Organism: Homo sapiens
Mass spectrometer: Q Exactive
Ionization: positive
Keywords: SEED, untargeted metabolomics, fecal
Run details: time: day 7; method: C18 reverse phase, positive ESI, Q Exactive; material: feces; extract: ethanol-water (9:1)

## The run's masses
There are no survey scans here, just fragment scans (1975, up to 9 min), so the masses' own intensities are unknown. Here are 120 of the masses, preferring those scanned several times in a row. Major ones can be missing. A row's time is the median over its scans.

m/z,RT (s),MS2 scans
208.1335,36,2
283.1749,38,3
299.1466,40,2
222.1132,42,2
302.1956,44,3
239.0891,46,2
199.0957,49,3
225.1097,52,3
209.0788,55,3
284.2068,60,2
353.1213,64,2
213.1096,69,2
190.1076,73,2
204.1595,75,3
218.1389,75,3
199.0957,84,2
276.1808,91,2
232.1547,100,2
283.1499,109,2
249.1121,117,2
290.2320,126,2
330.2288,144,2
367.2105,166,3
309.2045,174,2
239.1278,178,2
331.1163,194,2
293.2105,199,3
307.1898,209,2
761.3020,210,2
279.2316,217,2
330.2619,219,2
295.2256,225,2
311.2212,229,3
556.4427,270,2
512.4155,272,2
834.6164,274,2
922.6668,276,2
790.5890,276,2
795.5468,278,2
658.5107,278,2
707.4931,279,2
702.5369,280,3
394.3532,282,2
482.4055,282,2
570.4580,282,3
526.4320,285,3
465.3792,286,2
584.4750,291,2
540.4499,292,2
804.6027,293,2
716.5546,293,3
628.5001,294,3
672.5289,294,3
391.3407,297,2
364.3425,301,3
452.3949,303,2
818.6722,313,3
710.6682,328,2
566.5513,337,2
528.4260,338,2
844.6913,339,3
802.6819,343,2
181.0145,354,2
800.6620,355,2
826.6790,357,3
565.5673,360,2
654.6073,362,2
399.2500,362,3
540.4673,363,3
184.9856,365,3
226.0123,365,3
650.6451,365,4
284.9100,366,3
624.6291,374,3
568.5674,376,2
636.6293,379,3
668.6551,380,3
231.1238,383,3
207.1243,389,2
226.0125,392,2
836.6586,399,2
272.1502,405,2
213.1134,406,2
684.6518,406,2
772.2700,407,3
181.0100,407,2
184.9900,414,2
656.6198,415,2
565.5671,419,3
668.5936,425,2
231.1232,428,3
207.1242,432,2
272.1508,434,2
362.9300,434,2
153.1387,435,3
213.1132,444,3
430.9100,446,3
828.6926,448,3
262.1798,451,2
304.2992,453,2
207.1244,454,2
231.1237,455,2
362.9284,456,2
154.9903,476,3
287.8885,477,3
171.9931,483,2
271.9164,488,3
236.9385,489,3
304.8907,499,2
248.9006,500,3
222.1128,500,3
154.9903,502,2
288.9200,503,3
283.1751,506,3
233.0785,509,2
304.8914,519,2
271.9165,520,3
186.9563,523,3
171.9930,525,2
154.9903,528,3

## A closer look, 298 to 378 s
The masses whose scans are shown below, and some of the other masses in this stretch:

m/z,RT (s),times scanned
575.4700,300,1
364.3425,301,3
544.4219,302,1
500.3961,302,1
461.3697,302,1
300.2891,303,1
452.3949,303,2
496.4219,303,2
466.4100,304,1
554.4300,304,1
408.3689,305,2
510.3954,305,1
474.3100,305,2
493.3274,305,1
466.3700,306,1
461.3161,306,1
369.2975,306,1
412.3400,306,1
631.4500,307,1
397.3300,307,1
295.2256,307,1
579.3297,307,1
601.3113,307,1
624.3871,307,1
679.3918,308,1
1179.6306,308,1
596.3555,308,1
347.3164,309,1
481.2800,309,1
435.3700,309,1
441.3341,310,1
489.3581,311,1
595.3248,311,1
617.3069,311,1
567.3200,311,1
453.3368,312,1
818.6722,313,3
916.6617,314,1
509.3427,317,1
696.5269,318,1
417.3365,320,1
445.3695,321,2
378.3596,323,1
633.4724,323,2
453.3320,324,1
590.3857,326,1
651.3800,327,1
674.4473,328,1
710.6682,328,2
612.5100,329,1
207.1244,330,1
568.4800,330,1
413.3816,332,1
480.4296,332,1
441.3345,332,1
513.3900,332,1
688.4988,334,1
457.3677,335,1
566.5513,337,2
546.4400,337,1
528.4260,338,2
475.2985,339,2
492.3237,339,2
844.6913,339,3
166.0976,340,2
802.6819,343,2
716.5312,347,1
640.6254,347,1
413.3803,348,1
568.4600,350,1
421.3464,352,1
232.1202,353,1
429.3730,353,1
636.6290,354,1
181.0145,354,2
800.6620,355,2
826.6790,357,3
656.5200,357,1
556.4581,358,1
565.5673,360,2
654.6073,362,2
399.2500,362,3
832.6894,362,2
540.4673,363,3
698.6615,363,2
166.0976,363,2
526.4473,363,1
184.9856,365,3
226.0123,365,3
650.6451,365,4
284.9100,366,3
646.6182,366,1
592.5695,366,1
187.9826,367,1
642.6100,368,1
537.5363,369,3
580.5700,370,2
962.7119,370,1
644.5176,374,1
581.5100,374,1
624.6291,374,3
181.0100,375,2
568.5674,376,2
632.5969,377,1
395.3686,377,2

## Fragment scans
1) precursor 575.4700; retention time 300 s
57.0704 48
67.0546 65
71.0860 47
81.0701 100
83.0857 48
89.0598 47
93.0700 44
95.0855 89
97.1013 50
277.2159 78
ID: Ion formula probably C36H63O5+.
Peaks:
- 57.0704: C4H9+
- 67.0546: C5H7+
- 71.0860: C5H11+
- 81.0701: C6H9+
- 83.0857: C6H11+
- 93.0700: C7H9+
- 95.0855: C7H11+
- 97.1013: C7H13+
- 277.2159: C18H29O2+

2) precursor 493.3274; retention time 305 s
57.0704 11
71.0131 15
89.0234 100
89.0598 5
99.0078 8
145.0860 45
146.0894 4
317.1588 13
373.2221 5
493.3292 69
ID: Ion formula probably C30H46NaO4+. This scan alone may not settle the call. Estimated probability 0.75.
Possible structures for C30H46O4 [M+Na]+ (probability):
- enoxolone, CC1(C(=O)O)CCC2(C)CCC3(C)C(=CC(=O)C4C5(C)CCC(O)C(C)(C)C5CCC43C)C2C1, p=0.15
- none of these, p=0.85
Peaks:
- 57.0704: C4H9+
- 71.0131: C3H3O2+
- 89.0234: C3H5O3+
- 99.0078: C4H3O3+
- 145.0860: C7H13O3+
- 493.3292: C30H46NaO4+ (precursor)

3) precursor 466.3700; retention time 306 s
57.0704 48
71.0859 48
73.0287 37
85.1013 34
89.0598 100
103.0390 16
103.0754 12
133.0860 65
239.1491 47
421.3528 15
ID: Low-mass fragments fit 103.0390 C4H7O3+, 89.0598 C4H9O2+, 85.1013 C6H13+, 73.0287 C3H5O2+, 71.0859 C5H11+, 57.0704 C4H9+. Commonly read as 89.0598 (polyethylene glycol unit), though other structures fit. No confident formula. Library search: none.

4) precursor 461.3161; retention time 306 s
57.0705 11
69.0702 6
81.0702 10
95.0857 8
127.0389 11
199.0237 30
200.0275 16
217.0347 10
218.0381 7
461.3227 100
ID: Low-mass fragments fit 95.0857 C7H11+, 81.0702 C6H9+, 69.0702 C5H9+, 57.0705 C4H9+. No confident formula. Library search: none.

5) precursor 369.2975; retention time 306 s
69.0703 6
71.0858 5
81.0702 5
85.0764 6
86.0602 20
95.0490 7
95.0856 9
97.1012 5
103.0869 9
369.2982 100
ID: Ion formula probably C22H41O4+. This scan alone may not settle the call. Estimated probability 0.52.
Peaks:
- 69.0703: C5H9+
- 71.0858: C5H11+
- 81.0702: C6H9+
- 95.0490: C6H7O+
- 95.0856: C7H11+
- 97.1012: C7H13+
- 369.2982: C22H41O4+ (precursor)

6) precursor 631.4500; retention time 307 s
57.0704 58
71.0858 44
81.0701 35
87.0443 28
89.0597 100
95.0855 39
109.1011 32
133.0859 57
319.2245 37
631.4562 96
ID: Low-mass fragments fit 109.1011 C8H13+, 95.0855 C7H11+, 89.0597 C4H9O2+, 87.0443 C4H7O2+, 81.0701 C6H9+, 71.0858 C5H11+, 57.0704 C4H9+. Commonly read as 89.0597 (polyethylene glycol unit), though other structures fit. No confident formula. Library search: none.

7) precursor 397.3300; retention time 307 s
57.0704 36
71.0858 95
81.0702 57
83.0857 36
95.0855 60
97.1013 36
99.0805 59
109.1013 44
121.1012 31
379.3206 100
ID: Level 3: related to FA 22:1, with +C2H2O2 (+58.0055 Da). Likely C24H44O4, observed as [M+H]+. Treat the relationship as a lead only.
Peaks:
- 57.0704: C4H9+
- 71.0858: C5H11+
- 81.0702: C6H9+
- 83.0857: C6H11+
- 95.0855: C7H11+
- 97.1013: C7H13+
- 99.0805: C6H11O+
- 109.1013: C8H13+
- 121.1012: C9H13+
- 379.3206: C24H43O3+ (H2O lost)

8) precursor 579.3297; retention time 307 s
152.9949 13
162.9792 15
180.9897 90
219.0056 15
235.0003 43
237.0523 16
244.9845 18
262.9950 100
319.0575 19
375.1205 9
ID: Likely formula C28H51O10P ([M+H]+, ion C28H52O10P+). Estimated probability 0.86.
Possible structures for C28H51O10P [M+H]+ (probability):
- CCCCOC(=O)CC(C(=O)OCCCC)P(=O)(OCCCC)C(CC(=O)OCCCC)C(=O)OCCCC (in silico), p=0.18
- none of these, p=0.82
Peaks:
- 152.9949: C3H6O5P+
- 162.9792: C4H4O5P+
- 180.9897: C4H6O6P+
- 219.0056: C7H8O6P+
- 235.0003: C7H8O7P+
- 237.0523: C8H14O6P+
- 244.9845: C8H6O7P+
- 262.9950: C8H8O8P+

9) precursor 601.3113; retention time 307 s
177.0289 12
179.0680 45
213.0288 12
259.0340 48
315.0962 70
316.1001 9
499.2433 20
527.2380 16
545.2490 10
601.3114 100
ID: Appears at about the same time as scan 8, and together they fit one molecule, C28H51O10P, as [M+H]+ there and [M+Na]+ here. So this ion is probably C28H51NaO10P+.
Peaks:
- 177.0289: C4H11NaO4P+
- 179.0680: C8H12NaO3+
- 213.0288: C7H11NaO4P+
- 259.0340: C8H13NaO6P+
- 315.0962: C12H21NaO6P+
- 527.2380: C24H41NaO9P+ (C4H10O lost)
- 545.2490: C24H43NaO10P+ (C4H8 lost)
- 601.3114: C28H51NaO10P+ (precursor)

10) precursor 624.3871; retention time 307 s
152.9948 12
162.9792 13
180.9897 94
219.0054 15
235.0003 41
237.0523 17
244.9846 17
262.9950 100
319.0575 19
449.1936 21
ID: Ion formula probably C30H59NO10P+. Estimated probability 0.67.
Peaks:
- 152.9948: C3H6O5P+
- 162.9792: C4H4O5P+
- 180.9897: C4H6O6P+
- 219.0054: C7H8O6P+
- 235.0003: C7H8O7P+
- 237.0523: C8H14O6P+
- 244.9846: C8H6O7P+
- 262.9950: C8H8O8P+
- 319.0575: C12H16O8P+

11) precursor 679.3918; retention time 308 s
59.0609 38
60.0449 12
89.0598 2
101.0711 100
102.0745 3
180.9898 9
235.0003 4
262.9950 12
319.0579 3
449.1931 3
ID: Low-mass fragments fit 101.0711 C4H9N2O+, 60.0449 C2H6NO+, 59.0609 C2H7N2+. No confident formula. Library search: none.

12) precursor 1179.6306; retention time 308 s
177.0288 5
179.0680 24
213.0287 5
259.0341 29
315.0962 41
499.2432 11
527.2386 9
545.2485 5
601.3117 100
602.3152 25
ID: Appears at about the same time as scan 8, and the two masses fit one molecule, C28H51O10P, as [M+H]+ there and [2M+Na]+ here. So this ion is probably C56H102NaO20P2+.

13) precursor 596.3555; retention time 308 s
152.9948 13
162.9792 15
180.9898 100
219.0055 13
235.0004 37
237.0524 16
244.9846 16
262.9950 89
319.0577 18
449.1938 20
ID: Elutes with scan 8, and the two masses fit one molecule, C28H51O10P, as [M+H]+ there and [M+NH4]+ here. That would make the ion C28H55NO10P+.
Peaks:
- 152.9948: C3H6O5P+
- 162.9792: C4H4O5P+
- 180.9898: C4H6O6P+
- 219.0055: C7H8O6P+
- 235.0004: C7H8O7P+
- 237.0524: C8H14O6P+
- 244.9846: C8H6O7P+
- 262.9950: C8H8O8P+
- 319.0577: C12H16O8P+

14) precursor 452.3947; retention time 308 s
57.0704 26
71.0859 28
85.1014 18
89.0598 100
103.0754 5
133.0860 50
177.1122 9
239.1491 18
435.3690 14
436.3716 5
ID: Tentatively CCCCCCCCCCCCCCOCCOCCOCCOCCOCCO or a related isomer (C24H50O6, [M+NH4]+). Estimated probability 0.55. Likely class: Organooxygen compounds.
Peaks:
- 57.0704: C4H9+
- 71.0859: C5H11+
- 85.1014: C6H13+
- 103.0754: C5H11O2+
- 239.1491: C10H23O6+
- 435.3690: C24H51O6+ (NH3 lost)

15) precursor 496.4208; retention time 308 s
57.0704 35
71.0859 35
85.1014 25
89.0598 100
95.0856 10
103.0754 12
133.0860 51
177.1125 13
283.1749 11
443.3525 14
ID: Ion formula probably C26H58NO7+. Estimated probability 0.52.
Possible structures for C26H54O7 [M+NH4]+ (probability):
- CCCCCCCCCCCCCOCCOCCOCCOCCOCCOCCOC, p=0.22
- 3,6,9,12,15,18-Hexaoxadotriacontan-1-ol, CCCCCCCCCCCCCCOCCOCCOCCOCCOCCOCCO, p=0.04
- none of these, p=0.74
Peaks:
- 57.0704: C4H9+
- 71.0859: C5H11+
- 85.1014: C6H13+
- 95.0856: C7H11+
- 103.0754: C5H11O2+
- 283.1749: C12H27O7+

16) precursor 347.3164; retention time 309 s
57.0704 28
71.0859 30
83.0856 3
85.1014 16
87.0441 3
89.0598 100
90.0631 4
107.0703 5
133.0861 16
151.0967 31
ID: [M+H]+ of C20H42O4; probably 2-[2-(2-tetradecoxyethoxy)ethoxy]ethanol, CCCCCCCCCCCCCCOCCOCCOCCO or a near isomer. Estimated probability 0.71. Likely class: Organooxygen compounds.
Peaks:
- 57.0704: C4H9+
- 71.0859: C5H11+
- 85.1014: C6H13+
- 107.0703: C4H11O3+
- 151.0967: C6H15O4+ (C14H28 lost)

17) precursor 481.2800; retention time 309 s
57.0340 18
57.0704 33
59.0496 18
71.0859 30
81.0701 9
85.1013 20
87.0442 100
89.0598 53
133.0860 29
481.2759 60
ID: Likely formula C24H42O8 ([M+Na]+, ion C24H42NaO8+). Estimated probability 0.79. Likely class: Carboxylic acids and derivatives. Another ion of the same compound would help confirm this.
Peaks:
- 57.0340: C3H5O+
- 57.0704: C4H9+
- 59.0496: C3H7O+
- 71.0859: C5H11+
- 81.0701: C6H9+
- 85.1013: C6H13+
- 87.0442: C4H7O2+
- 89.0598: C4H9O2+
- 133.0860: C6H13O3+
- 481.2759: C24H42NaO8+ (precursor)

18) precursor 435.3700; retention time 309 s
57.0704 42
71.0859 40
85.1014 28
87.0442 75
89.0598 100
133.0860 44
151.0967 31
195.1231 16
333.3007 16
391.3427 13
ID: Ion formula probably C24H51O6+. Estimated probability 0.55.
Possible structures for C24H50O6 [M+H]+ (probability):
- CCCCCCCCCCCCCCOCCOCCOCCOCCOCCO, p=0.43
- none of these, p=0.57
Peaks:
- 57.0704: C4H9+
- 71.0859: C5H11+
- 85.1014: C6H13+
- 87.0442: C4H7O2+
- 151.0967: C6H15O4+
- 195.1231: C8H19O5+
- 333.3007: C19H41O4+ (C5H10O2 lost)
- 391.3427: C22H47O5+ (C2H4O lost)

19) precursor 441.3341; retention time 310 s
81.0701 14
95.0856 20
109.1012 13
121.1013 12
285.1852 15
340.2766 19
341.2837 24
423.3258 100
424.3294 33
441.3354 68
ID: Likely formula C29H44O3 ([M+H]+, ion C29H45O3+). Estimated probability 0.86.
Peaks:
- 81.0701: C6H9+
- 95.0856: C7H11+
- 109.1012: C8H13+
- 121.1013: C9H13+
- 285.1852: C19H25O2+ (C10H20O lost)
- 340.2766: C24H36O+•
- 341.2837: C24H37O+ (C5H8O2 lost)
- 423.3258: C29H43O2+ (H2O lost)
- 441.3354: C29H45O3+ (precursor)

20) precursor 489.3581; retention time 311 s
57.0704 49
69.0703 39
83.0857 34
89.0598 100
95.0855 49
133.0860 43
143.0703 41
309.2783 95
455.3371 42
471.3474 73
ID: Ion formula probably C30H49O5+. Estimated probability 0.81.
Peaks:
- 57.0704: C4H9+
- 69.0703: C5H9+
- 83.0857: C6H11+
- 95.0855: C7H11+
- 143.0703: C7H11O3+
- 309.2783: C20H37O2+ (C10H12O3 lost)
- 471.3474: C30H47O4+ (H2O lost)

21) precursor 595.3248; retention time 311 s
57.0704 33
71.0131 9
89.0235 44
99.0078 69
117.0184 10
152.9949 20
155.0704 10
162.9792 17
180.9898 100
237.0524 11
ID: Ion formula probably C28H52O11P+. Estimated probability 0.65.
Peaks:
- 57.0704: C4H9+
- 71.0131: C3H3O2+
- 89.0235: C3H5O3+
- 99.0078: C4H3O3+
- 117.0184: C4H5O4+
- 152.9949: C3H6O5P+
- 155.0704: C8H11O3+
- 162.9792: C4H4O5P+
- 180.9898: C4H6O6P+
- 237.0524: C8H14O6P+

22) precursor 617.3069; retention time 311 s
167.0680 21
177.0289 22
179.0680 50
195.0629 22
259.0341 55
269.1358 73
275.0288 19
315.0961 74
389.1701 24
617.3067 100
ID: No confident formula. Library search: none.

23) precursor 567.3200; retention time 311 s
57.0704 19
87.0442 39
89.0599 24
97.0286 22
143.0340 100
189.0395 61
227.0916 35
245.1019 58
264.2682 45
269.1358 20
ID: Low-mass fragments fit 89.0599 C4H9O2+, 87.0442 C4H7O2+, 57.0704 C4H9+. Commonly read as 89.0599 (polyethylene glycol unit), though other structures fit. No confident formula. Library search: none.

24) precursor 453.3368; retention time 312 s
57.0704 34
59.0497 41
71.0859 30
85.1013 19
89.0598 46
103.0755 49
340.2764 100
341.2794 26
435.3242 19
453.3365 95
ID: Composition C30H45O3+; not identified further. This scan alone may not settle the call. Estimated probability 0.92.
Peaks:
- 57.0704: C4H9+
- 59.0497: C3H7O+
- 71.0859: C5H11+
- 85.1013: C6H13+
- 103.0755: C5H11O2+
- 340.2764: C24H36O+•
- 435.3242: C30H43O2+ (H2O lost)
- 453.3365: C30H45O3+ (precursor)

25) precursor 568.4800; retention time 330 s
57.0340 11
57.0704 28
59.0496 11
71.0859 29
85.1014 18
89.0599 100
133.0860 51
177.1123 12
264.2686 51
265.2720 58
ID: Composition C30H66NO8+; not identified further. Estimated probability 0.97.
Peaks:
- 57.0340: C3H5O+
- 57.0704: C4H9+
- 59.0496: C3H7O+
- 71.0859: C5H11+
- 85.1014: C6H13+
- 264.2686: C18H34N+

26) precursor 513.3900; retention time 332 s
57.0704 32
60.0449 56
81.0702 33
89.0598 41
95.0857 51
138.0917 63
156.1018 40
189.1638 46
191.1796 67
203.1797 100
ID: Composition C33H53O4+; not identified further. Estimated probability 0.99. Likely class: Prenol lipids.
Peaks:
- 57.0704: C4H9+
- 81.0702: C6H9+
- 95.0857: C7H11+
- 189.1638: C14H21+
- 191.1796: C14H23+
- 203.1797: C15H23+

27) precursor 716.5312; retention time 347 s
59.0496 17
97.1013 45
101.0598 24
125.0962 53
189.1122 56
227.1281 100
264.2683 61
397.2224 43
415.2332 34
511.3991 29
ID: Composition C39H74NO10+; not identified further. Estimated probability 0.99. Likely class: Glycerolipids.
Peaks:
- 59.0496: C3H7O+
- 97.1013: C7H13+
- 101.0598: C5H9O2+
- 125.0962: C8H13O+
- 189.1122: C9H17O4+
- 227.1281: C12H19O4+
- 264.2683: C18H34N+
- 415.2332: C21H35O8+
- 511.3991: C30H55O6+

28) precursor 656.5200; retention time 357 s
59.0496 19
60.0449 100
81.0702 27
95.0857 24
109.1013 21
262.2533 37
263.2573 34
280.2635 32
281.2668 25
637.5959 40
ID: Low-mass fragments fit 109.1013 C8H13+, 95.0857 C7H11+, 81.0702 C6H9+, 60.0449 C2H6NO+, 59.0496 C3H7O+. No confident formula. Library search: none.

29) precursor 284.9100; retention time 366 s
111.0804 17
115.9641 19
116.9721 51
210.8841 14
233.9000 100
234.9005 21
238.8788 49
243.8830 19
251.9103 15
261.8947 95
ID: Reads as inorganic or metal-containing ion. Estimated probability 0.80.

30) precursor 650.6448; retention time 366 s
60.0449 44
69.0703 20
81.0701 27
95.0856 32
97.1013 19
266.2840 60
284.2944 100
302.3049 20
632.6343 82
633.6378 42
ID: Composition C42H84NO3+; not identified further. Estimated probability 1.00. Likely class: Sphingolipids.
Peaks:
- 60.0449: C2H6NO+
- 69.0703: C5H9+
- 81.0701: C6H9+
- 95.0856: C7H11+
- 97.1013: C7H13+
- 266.2840: C18H36N+
- 284.2944: C18H38NO+
- 302.3049: C18H40NO2+
- 632.6343: C42H82NO2+ (H2O lost)

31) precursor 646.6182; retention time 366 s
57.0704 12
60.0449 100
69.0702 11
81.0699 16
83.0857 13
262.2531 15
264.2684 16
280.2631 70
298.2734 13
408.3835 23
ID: Tentatively the lipid Cer 42:2;O3 (C42H81NO4, [M+H-H2O]+). Estimated probability 0.54.
Peaks:
- 57.0704: C4H9+
- 60.0449: C2H6NO+
- 69.0702: C5H9+
- 81.0699: C6H9+
- 83.0857: C6H11+
- 262.2531: C18H32N+
- 264.2684: C18H34N+
- 280.2631: C18H34NO+
- 298.2734: C18H36NO2+
- 408.3835: C26H50NO2+

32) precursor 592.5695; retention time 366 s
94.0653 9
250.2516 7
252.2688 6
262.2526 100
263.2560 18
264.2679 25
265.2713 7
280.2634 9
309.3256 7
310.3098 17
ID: Tentatively the lipid Cer 38:2;O2 (C38H73NO3, [M+H]+). Estimated probability 0.66.
Peaks:
- 94.0653: C6H8N+
- 252.2688: C17H34N+
- 262.2526: C18H32N+
- 264.2679: C18H34N+
- 280.2634: C18H34NO+
- 310.3098: C20H40NO+

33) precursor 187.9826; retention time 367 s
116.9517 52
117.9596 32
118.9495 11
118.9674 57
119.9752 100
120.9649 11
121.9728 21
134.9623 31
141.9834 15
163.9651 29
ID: Reads as inorganic or metal-containing ion. Estimated probability 0.80.

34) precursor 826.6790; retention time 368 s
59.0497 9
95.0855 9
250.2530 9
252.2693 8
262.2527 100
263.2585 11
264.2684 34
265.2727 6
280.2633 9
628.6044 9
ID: Likely formula C48H91NO9 ([M+H]+, ion C48H92NO9+). Estimated probability 0.91. Likely class: Sphingolipids.
Peaks:
- 59.0497: C3H7O+
- 95.0855: C7H11+
- 250.2530: C17H32N+
- 252.2693: C17H34N+
- 262.2527: C18H32N+
- 264.2684: C18H34N+
- 280.2633: C18H34NO+
- 628.6044: C42H78NO2+ (C6H14O7 lost)

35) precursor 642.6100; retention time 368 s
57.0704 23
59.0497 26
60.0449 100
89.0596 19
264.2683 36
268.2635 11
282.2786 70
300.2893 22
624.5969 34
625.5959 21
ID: Low-mass fragments fit 89.0596 C4H9O2+, 60.0449 C2H6NO+, 59.0497 C3H7O+, 57.0704 C4H9+. Commonly read as 89.0596 (polyethylene glycol unit), though other structures fit. No confident formula. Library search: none.

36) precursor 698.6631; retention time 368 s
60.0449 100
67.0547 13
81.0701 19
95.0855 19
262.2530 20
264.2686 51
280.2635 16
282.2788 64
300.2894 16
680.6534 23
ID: Likely formula C43H87NO5 ([M+H]+, ion C43H88NO5+). Estimated probability 0.98. Likely class: Sphingolipids.
Peaks:
- 60.0449: C2H6NO+
- 67.0547: C5H7+
- 81.0701: C6H9+
- 95.0855: C7H11+
- 262.2530: C18H32N+
- 264.2686: C18H34N+
- 280.2635: C18H34NO+
- 282.2788: C18H36NO+
- 300.2894: C18H38NO2+
- 680.6534: C43H86NO4+ (H2O lost)

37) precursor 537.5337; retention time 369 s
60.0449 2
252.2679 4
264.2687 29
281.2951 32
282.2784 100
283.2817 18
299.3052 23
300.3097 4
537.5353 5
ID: Ion formula probably C34H69N2O2+. Estimated probability 0.63.
Possible structures for C34H68N2O2 [M+H]+ (probability):
- N-[2-(hexadecanoylamino)ethyl]hexadecanamide, CCCCCCCCCCCCCCCC(=O)NCCNC(=O)CCCCCCCCCCCCCCC, p=0.33
- N-(2-aminoethyl)-N-hexadecanoylhexadecanamide, CCCCCCCCCCCCCCCC(=O)N(CCN)C(=O)CCCCCCCCCCCCCCC, p=0.04
- none of these, p=0.63
Peaks:
- 264.2687: C18H34N+
- 281.2951: C18H37N2+
- 282.2784: C18H36NO+
- 299.3052: C18H39N2O+
- 537.5353: C34H69N2O2+ (precursor)

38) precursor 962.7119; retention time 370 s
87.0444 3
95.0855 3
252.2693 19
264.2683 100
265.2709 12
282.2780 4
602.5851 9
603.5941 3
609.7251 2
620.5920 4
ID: Likely the lipid Hex2Cer 40:1;O3 (C52H99NO14, [M+H]+). Estimated probability 0.85.
Peaks:
- 252.2693: C17H34N+
- 264.2683: C18H34N+
- 602.5851: C40H76NO2+

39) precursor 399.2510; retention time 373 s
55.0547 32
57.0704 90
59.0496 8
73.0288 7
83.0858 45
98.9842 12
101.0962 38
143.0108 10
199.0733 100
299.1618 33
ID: Composition C18H40O7P+; not identified further. Estimated probability 1.00. Likely class: Organic phosphoric acids and derivatives.
Peaks:
- 55.0547: C4H7+
- 57.0704: C4H9+
- 59.0496: C3H7O+
- 73.0288: C3H5O2+
- 83.0858: C6H11+
- 98.9842: H4O4P+
- 101.0962: C6H13O+
- 143.0108: C2H8O5P+
- 199.0733: C6H16O5P+
- 299.1618: C12H28O6P+ (C6H12O lost)

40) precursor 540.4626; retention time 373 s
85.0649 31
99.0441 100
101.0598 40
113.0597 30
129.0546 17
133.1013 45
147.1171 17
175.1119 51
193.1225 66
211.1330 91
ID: Ion formula probably C32H62NO5+. Estimated probability 0.58.
Peaks:
- 85.0649: C5H9O+
- 99.0441: C5H7O2+
- 101.0598: C5H9O2+
- 113.0597: C6H9O2+
- 129.0546: C6H9O3+
- 133.1013: C10H13+
- 147.1171: C11H15+
- 175.1119: C12H15O+
- 193.1225: C12H17O2+
- 211.1330: C12H19O3+

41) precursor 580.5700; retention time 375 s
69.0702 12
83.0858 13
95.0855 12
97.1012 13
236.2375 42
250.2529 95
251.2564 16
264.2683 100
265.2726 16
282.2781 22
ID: Likely formula C37H73NO3 ([M+H]+, ion C37H74NO3+). Estimated probability 0.98. Likely class: Sphingolipids.
Peaks:
- 69.0702: C5H9+
- 83.0858: C6H11+
- 95.0855: C7H11+
- 97.1012: C7H13+
- 236.2375: C16H30N+
- 250.2529: C17H32N+
- 264.2683: C18H34N+
- 282.2781: C18H36NO+

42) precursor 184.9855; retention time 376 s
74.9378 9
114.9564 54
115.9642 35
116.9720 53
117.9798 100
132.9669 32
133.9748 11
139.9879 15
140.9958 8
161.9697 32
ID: Reads as inorganic or metal-containing ion. Estimated probability 0.80.

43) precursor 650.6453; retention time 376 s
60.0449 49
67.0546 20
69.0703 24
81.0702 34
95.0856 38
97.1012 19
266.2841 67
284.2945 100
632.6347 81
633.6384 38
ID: Composition C42H84NO3+; not identified further. Estimated probability 1.00. Likely class: Sphingolipids.
Peaks:
- 60.0449: C2H6NO+
- 67.0546: C5H7+
- 69.0703: C5H9+
- 81.0702: C6H9+
- 95.0856: C7H11+
- 97.1012: C7H13+
- 266.2841: C18H36N+
- 284.2945: C18H38NO+
- 632.6347: C42H82NO2+ (H2O lost)

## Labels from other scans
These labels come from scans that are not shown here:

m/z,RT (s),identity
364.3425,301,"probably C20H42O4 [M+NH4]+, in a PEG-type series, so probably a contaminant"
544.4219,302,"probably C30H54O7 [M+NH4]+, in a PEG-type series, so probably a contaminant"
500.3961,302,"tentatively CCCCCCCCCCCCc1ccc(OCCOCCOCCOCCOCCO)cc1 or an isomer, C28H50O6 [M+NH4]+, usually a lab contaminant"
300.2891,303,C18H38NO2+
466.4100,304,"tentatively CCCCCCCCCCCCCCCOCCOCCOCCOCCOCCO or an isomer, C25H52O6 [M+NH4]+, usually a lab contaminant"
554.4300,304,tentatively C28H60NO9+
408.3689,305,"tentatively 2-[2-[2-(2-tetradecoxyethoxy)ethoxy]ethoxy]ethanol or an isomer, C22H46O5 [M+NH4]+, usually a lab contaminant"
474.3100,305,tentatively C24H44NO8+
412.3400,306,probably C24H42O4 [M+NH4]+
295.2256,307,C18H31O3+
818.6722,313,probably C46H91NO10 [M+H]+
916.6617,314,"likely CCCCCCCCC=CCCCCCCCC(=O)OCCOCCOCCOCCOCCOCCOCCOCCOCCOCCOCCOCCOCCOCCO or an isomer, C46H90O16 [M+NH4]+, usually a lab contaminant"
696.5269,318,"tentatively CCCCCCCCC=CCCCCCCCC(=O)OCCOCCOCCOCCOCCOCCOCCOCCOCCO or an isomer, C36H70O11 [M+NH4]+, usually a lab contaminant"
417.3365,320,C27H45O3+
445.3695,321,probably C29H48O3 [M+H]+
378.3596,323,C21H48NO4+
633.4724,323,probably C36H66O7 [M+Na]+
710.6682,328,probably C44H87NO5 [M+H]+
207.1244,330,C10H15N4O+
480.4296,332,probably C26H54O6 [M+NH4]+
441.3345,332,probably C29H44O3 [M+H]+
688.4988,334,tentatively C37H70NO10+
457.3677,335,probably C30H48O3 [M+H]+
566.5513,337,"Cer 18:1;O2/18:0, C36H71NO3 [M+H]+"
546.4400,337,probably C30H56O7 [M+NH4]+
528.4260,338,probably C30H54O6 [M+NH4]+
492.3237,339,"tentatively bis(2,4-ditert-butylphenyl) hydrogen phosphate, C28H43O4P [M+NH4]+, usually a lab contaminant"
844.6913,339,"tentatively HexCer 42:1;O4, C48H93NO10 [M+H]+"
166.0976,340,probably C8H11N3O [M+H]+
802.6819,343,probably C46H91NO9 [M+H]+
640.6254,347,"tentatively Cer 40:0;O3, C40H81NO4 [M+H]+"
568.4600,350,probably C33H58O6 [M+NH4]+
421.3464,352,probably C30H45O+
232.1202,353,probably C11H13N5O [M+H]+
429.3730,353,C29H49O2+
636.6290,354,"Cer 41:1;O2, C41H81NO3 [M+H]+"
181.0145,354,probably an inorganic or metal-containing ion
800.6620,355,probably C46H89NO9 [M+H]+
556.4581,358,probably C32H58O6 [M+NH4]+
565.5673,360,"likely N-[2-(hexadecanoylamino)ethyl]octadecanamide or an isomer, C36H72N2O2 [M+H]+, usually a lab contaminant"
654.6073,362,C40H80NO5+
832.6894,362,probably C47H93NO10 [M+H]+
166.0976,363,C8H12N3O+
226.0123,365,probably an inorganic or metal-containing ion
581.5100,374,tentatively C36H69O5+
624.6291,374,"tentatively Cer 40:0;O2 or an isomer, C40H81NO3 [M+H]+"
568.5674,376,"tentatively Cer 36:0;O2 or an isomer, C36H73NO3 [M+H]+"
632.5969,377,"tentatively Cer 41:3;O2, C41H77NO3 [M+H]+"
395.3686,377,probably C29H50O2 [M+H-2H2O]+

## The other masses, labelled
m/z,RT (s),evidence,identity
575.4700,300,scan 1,tentatively C36H63O5+
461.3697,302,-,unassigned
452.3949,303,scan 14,"tentatively CCCCCCCCCCCCCCOCCOCCOCCOCCOCCO or an isomer, C24H50O6 [M+NH4]+, usually a lab contaminant"
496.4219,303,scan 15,"tentatively C26H58NO7+, in a PEG-type series, so probably a contaminant"
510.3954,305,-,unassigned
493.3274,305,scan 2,tentatively C30H46NaO4+
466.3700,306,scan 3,unassigned
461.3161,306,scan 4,unassigned
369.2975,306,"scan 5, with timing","tentatively C22H41O4+, though it may just be [M+Na]+ of the molecule that gives 347.3164 (likely 2-[2-(2-tetradecoxyethoxy)ethoxy]ethanol or an isomer), usually a lab contaminant"
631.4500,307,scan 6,unassigned
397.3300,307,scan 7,probably C24H44O4 [M+H]+
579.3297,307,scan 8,probably C28H51O10P [M+H]+
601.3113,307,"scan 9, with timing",probably [M+Na]+ of the molecule that gives 579.3297 (C28H51O10P)
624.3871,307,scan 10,tentatively C30H59NO10P+
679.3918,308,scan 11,unassigned
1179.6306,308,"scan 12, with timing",probably [2M+Na]+ of the molecule that gives 579.3297 (C28H51O10P)
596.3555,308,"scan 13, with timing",probably [M+NH4]+ of the molecule that gives 579.3297 (C28H51O10P)
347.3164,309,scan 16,"likely 2-[2-(2-tetradecoxyethoxy)ethoxy]ethanol or an isomer, C20H42O4 [M+H]+, usually a lab contaminant"
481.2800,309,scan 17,probably C24H42O8 [M+Na]+
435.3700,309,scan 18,tentatively C24H51O6+
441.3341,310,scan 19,probably C29H44O3 [M+H]+
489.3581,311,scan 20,tentatively C30H49O5+
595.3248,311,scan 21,tentatively C28H52O11P+
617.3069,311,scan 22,unassigned
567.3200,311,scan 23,unassigned
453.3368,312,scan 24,probably C30H45O3+
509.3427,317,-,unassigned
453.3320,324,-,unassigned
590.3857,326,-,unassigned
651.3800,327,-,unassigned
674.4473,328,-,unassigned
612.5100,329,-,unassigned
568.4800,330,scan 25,C30H66NO8+
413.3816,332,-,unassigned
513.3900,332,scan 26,C33H53O4+
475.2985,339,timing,"probably [M+H]+ of the molecule that gives 492.3237 (C28H43O4P), usually a lab contaminant"
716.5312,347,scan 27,C39H74NO10+
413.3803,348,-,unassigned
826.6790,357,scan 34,probably C48H91NO9 [M+H]+
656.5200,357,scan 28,unassigned
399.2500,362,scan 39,C18H40O7P+
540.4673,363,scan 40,tentatively C32H62NO5+
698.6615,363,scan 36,probably C43H87NO5 [M+H]+
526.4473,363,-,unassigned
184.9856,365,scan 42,probably an inorganic or metal-containing ion
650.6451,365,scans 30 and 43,C42H84NO3+
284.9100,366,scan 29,probably an inorganic or metal-containing ion
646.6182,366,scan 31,"tentatively Cer 42:2;O3, C42H81NO4 [M+H-H2O]+"
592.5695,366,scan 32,"tentatively Cer 38:2;O2, C38H73NO3 [M+H]+"
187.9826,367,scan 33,probably an inorganic or metal-containing ion
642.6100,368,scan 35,unassigned
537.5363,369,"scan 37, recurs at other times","tentatively C34H69N2O2+ (perhaps background, or a peak's tail)"
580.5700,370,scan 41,probably C37H73NO3 [M+H]+
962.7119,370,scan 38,"likely Hex2Cer 40:1;O3, C52H99NO14 [M+H]+"
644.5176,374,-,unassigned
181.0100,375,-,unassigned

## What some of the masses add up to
- At 307 s, 4 masses probably come from one molecule, C28H51O10P: 579.3297 [M+H]+, 601.3113 [M+Na]+, 596.3555 [M+NH4]+ and 1179.6306 [2M+Na]+.
- At 339 s, 2 masses probably come from one molecule, tentatively bis(2,4-ditert-butylphenyl) hydrogen phosphate (C28H43O4P), usually a lab contaminant: 492.3237 [M+NH4]+ and 475.2985 [M+H]+.